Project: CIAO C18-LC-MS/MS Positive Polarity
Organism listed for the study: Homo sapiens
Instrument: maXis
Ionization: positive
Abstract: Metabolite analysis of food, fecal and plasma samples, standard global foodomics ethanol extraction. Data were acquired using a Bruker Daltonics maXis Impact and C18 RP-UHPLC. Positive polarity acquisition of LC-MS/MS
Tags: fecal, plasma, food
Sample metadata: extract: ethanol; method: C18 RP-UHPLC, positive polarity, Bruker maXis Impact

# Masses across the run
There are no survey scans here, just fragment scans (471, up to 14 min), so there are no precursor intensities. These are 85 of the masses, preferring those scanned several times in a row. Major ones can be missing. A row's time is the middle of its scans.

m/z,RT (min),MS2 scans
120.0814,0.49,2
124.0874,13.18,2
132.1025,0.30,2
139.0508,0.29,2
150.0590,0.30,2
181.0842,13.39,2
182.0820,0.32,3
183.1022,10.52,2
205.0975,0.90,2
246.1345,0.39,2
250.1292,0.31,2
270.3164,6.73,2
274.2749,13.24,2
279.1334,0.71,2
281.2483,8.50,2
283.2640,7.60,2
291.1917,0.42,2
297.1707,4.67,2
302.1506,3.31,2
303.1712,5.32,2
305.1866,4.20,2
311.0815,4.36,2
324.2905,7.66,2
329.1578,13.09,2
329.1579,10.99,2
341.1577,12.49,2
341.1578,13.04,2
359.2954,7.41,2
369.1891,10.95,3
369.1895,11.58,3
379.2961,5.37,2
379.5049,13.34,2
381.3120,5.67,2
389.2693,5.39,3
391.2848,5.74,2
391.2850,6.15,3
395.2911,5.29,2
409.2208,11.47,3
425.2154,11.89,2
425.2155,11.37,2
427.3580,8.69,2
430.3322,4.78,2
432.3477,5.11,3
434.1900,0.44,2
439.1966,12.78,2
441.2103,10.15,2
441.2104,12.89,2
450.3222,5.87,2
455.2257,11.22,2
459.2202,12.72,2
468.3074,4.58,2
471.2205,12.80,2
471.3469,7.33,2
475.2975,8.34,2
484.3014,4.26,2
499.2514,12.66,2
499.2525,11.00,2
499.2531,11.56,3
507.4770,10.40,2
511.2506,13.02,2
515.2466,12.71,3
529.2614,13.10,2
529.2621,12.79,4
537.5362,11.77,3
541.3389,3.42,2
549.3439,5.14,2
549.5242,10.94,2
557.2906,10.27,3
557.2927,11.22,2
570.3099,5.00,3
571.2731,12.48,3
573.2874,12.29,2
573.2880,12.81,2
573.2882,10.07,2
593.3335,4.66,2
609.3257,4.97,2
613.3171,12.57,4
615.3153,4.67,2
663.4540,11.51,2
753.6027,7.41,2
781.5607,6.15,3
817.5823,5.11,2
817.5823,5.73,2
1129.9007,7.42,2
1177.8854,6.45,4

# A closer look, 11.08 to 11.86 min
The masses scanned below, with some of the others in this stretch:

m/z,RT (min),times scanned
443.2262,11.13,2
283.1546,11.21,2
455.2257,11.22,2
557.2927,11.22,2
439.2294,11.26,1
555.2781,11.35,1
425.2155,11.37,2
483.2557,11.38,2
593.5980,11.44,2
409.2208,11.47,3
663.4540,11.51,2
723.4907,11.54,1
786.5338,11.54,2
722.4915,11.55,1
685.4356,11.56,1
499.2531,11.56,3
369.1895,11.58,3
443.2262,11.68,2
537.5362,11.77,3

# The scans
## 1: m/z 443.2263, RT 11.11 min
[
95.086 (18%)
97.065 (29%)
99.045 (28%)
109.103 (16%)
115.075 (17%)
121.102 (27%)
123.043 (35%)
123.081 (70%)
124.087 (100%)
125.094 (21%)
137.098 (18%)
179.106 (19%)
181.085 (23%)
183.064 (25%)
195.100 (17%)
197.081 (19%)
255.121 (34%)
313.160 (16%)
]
Best ion formula, uncertain: C20H36NaO9+. This scan alone may not settle the call. Estimated probability 0.71.
Assigned peaks:
  95.086 = C7H11+
  97.065 = C6H9O+
  99.045 = C5H7O2+
  115.075 = C6H11O2+
  125.094 = C6H14NaO+
  137.098 = C9H13O+
  179.106 = C11H15O2+
  183.064 = C7H12NaO4+

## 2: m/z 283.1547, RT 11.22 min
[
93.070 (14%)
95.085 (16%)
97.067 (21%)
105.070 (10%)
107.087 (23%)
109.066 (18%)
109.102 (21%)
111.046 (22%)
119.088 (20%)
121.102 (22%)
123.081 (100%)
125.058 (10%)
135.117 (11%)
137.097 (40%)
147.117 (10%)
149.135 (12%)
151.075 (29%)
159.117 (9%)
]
[M+H]+ of C15H22O5, probably artemisinin, CC1CCC2C(C)C(=O)OC3OC4(C)CCC1C32OO4. Estimated probability 0.72.
Structure candidates for C15H22O5 [M+H]+, most likely first:
  artemisinin, CC1CCC2C(C)C(=O)OC3OC4(C)CCC1C32OO4 0.72
  CC1CCC2CC(=O)OC3(C)OC4(C)CCC1C23OO4 0.05
  CC1CCC23OOC(C)(O2)C2OC3(C1)C(C)C(=O)C2C 0.04
  CC1COC2OC3(C)CCC4C(C)C(=O)CC1C24OO3 0.03
  none of these 0.16
Assigned peaks:
  93.070 = C7H9+
  95.085 = C7H11+
  105.070 = C8H9+
  107.087 = C8H11+
  109.066 = C7H9O+
  109.102 = C8H13+
  135.117 = C10H15+
  137.097 = C9H13O+
  147.117 = C11H15+
  151.075 = C9H11O2+
  159.117 = C12H15+

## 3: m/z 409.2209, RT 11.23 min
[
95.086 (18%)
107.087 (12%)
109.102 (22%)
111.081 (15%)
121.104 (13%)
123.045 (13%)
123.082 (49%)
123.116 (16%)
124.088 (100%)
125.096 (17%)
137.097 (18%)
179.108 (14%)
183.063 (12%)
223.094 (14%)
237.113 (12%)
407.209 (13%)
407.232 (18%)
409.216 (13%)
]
By mass alone: 109.102 C8H13+, 107.087 C8H11+, 95.086 C7H11+. Formula: undetermined. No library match.

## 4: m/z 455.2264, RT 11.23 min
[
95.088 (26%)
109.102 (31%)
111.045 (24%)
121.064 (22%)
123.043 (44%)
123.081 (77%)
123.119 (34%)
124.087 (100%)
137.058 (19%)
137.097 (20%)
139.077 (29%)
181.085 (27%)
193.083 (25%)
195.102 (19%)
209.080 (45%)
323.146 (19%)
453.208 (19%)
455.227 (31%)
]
By mass alone: 137.097 C9H13O+, 111.045 C6H7O2+, 109.102 C8H13+. Formula: undetermined. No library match.

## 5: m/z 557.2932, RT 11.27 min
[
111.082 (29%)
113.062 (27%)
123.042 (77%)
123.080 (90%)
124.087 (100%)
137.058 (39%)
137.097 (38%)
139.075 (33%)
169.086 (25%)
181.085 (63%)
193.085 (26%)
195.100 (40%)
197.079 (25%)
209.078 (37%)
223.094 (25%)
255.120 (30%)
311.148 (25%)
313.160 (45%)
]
By mass alone: 137.097 C9H13O+, 124.087 C6H10N3+, 111.082 C7H11O+. Formula: undetermined. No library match.

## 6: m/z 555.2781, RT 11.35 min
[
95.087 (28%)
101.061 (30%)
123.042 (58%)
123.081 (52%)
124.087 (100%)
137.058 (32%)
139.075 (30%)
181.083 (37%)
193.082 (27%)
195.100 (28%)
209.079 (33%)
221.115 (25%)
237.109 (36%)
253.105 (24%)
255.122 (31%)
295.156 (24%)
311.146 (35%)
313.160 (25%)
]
By mass alone: 101.061 C5H9O2+, 95.087 C7H11+. Formula: undetermined. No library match.

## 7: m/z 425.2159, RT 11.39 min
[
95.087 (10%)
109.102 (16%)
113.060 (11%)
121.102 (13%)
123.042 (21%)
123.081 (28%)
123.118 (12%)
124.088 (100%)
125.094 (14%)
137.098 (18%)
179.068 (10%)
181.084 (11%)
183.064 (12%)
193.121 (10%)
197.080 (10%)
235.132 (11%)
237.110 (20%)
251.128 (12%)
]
C20H34NaO8+; most likely C20H34O8 as [M+Na]+. No structure assigned. This scan alone may not settle the call. Estimated probability 0.82.
Assigned peaks:
  95.087 = C7H11+
  109.102 = C8H13+
  113.060 = C6H9O2+
  123.118 = C9H15+
  125.094 = C6H14NaO+
  179.068 = C8H12NaO3+
  183.064 = C7H12NaO4+
  193.121 = C10H18NaO2+
  235.132 = C12H20NaO3+

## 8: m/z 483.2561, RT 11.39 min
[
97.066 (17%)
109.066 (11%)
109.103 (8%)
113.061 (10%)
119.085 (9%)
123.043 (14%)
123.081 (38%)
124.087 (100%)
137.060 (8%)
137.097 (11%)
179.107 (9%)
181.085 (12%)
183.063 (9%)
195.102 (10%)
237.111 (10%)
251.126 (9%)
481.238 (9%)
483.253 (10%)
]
By mass alone: 137.097 C9H13O+, 113.061 C6H9O2+, 109.103 C8H13+, 109.066 C7H9O+, 97.066 C6H9O+. Candidate ion formulas, none certain: C23H40NaO9+ 0.09. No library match.

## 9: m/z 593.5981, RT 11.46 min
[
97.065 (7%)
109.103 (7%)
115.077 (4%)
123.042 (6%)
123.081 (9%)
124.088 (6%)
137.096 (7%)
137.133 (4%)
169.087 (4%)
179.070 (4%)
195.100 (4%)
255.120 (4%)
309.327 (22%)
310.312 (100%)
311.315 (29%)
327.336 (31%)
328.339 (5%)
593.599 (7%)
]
[M+H]+ of C38H76N2O2; probably CCCCCCCCCCCCCCCCCC(=O)NCCNC(=O)CCCCCCCCCCCCCCCCC or a near isomer. Estimated probability 0.71. Likely class: Fatty Acyls.
Assigned peaks:
  97.065 = C6H9O+
  115.077 = C6H11O2+
  137.096 = C9H13O+
  309.327 = C20H41N2+
  310.312 = C20H40NO+
  327.336 = C20H43N2O+
  593.599 = C38H77N2O2+ precursor

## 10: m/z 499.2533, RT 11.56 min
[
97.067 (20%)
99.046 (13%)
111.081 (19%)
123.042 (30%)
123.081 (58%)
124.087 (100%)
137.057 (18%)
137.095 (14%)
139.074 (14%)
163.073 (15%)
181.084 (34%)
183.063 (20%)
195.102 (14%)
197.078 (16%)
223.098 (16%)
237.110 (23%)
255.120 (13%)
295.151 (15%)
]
Best ion formula, uncertain: C23H40NaO10+. Estimated probability 0.56.
Assigned peaks:
  111.081 = C7H11O+
  137.095 = C7H14NaO+
  139.074 = C6H12NaO2+
  163.073 = C8H12NaO2+
  183.063 = C7H12NaO4+
  223.098 = C12H15O4+
  295.151 = C14H24NaO5+

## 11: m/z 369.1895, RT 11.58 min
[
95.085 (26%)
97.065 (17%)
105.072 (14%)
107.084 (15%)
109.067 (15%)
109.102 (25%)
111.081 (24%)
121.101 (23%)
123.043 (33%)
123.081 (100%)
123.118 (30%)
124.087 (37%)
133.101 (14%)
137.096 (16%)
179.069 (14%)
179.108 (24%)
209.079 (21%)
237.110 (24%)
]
Best ion formula, uncertain: C17H30NaO7+. Another ion of the same compound would help confirm this. Estimated probability 0.65.
Assigned peaks:
  95.085 = C7H11+
  97.065 = C6H9O+
  109.102 = C8H13+
  111.081 = C7H11O+
  133.101 = C10H13+
  137.096 = C9H13O+
  179.069 = C8H12NaO3+
  179.108 = C11H15O2+

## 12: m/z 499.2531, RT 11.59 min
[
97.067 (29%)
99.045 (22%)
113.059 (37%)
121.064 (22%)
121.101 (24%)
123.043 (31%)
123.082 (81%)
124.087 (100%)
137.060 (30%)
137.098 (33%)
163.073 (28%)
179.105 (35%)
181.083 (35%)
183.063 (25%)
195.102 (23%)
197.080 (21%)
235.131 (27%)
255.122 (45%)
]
Best ion formula, uncertain: C23H40NaO10+. Estimated probability 0.56.
Assigned peaks:
  99.045 = C5H7O2+
  113.059 = C6H9O2+
  121.064 = C6H10NaO+
  137.098 = C9H13O+
  163.073 = C8H12NaO2+
  179.105 = C9H16NaO2+
  183.063 = C7H12NaO4+
  235.131 = C12H20NaO3+

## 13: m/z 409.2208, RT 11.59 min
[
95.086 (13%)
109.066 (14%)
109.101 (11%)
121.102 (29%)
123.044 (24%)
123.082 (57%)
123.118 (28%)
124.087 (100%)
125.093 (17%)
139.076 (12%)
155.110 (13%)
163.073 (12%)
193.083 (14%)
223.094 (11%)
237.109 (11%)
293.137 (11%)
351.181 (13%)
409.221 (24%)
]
Best ion formula, uncertain: C20H34NaO7+. The call may need more than this one scan. Estimated probability 0.54.
Assigned peaks:
  95.086 = C7H11+
  109.066 = C7H9O+
  109.101 = C8H13+
  123.118 = C9H15+
  139.076 = C8H11O2+
  223.094 = C10H16NaO4+
  293.137 = C14H22NaO5+
  409.221 = C20H34NaO7+ precursor

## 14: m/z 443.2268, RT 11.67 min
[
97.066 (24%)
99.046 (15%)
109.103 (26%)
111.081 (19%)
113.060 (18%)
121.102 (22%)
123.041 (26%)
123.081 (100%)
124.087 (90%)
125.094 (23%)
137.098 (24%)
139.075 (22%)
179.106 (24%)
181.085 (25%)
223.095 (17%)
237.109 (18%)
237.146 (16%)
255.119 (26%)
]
By mass alone: 137.098 C9H13O+, 124.087 C6H10N3+, 111.081 C7H11O+, 97.066 C6H9O+. Formula: undetermined. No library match.

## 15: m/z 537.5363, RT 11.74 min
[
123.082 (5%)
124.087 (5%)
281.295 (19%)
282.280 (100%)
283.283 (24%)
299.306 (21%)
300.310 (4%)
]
Tentatively N-[2-(hexadecanoylamino)ethyl]hexadecanamide, CCCCCCCCCCCCCCCC(=O)NCCNC(=O)CCCCCCCCCCCCCCC or a related isomer (C34H68N2O2, [M+H]+). Estimated probability 0.66. Likely class: Fatty Acyls.
Assigned peaks:
  281.295 = C18H37N2+
  282.280 = C18H36NO+
  299.306 = C18H39N2O+

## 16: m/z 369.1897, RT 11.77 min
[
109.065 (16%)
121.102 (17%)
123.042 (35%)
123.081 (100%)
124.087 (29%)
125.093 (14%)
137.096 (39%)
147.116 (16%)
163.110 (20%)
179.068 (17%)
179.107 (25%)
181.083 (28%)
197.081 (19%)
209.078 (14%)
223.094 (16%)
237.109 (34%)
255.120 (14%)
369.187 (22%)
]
Best ion formula, uncertain: C17H30NaO7+. Another ion of the same compound would help confirm this. Estimated probability 0.72.
Assigned peaks:
  109.065 = C7H9O+
  137.096 = C9H13O+
  163.110 = C9H16NaO+
  179.068 = C8H12NaO3+
  179.107 = C11H15O2+
  223.094 = C10H16NaO4+
  369.187 = C17H30NaO7+ precursor

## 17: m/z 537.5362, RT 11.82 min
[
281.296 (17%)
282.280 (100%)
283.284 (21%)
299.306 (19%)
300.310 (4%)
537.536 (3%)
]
Tentatively N-[2-(hexadecanoylamino)ethyl]hexadecanamide, CCCCCCCCCCCCCCCC(=O)NCCNC(=O)CCCCCCCCCCCCCCC or a related isomer (C34H68N2O2, [M+H]+). Estimated probability 0.68. Likely class: Fatty Acyls.
Assigned peaks:
  281.296 = C18H37N2+
  282.280 = C18H36NO+
  299.306 = C18H39N2O+
  537.536 = C34H69N2O2+ precursor

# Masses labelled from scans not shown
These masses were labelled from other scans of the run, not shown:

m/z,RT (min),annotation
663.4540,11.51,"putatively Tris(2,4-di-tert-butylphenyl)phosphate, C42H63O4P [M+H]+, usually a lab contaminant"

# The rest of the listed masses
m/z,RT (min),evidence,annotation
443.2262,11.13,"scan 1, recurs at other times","tentatively C20H36NaO9+ (perhaps background, or a peak's tail)"
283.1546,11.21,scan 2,"likely artemisinin, C15H22O5 [M+H]+"
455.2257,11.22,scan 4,unlabelled
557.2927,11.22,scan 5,unlabelled
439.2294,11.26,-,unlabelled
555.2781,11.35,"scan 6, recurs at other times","unlabelled (perhaps background, or a peak's tail)"
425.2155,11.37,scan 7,probably C20H34O8 [M+Na]+
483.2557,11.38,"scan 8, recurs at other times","unlabelled (perhaps background, or a peak's tail)"
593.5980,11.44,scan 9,"likely CCCCCCCCCCCCCCCCCC(=O)NCCNC(=O)CCCCCCCCCCCCCCCCC or an isomer, C38H76N2O2 [M+H]+, usually a lab contaminant"
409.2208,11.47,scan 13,tentatively C20H34NaO7+
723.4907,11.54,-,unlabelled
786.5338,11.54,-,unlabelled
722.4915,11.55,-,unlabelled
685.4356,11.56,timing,"probably [M+Na]+ of the molecule that gives 663.4540 (putatively Tris(2,4-di-tert-butylphenyl)phosphate), usually a lab contaminant"
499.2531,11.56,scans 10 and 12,tentatively C23H40NaO10+
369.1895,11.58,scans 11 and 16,tentatively C17H30NaO7+
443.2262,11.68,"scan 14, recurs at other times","unlabelled (perhaps background, or a peak's tail)"
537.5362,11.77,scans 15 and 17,"tentatively N-[2-(hexadecanoylamino)ethyl]hexadecanamide or an isomer, C34H68N2O2 [M+H]+, usually a lab contaminant"

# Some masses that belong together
- At 11.51 min, 2 masses probably come from one molecule, putatively Tris(2,4-di-tert-butylphenyl)phosphate (C42H63O4P), usually a lab contaminant: 663.4540 [M+H]+ and 685.4356 [M+Na]+.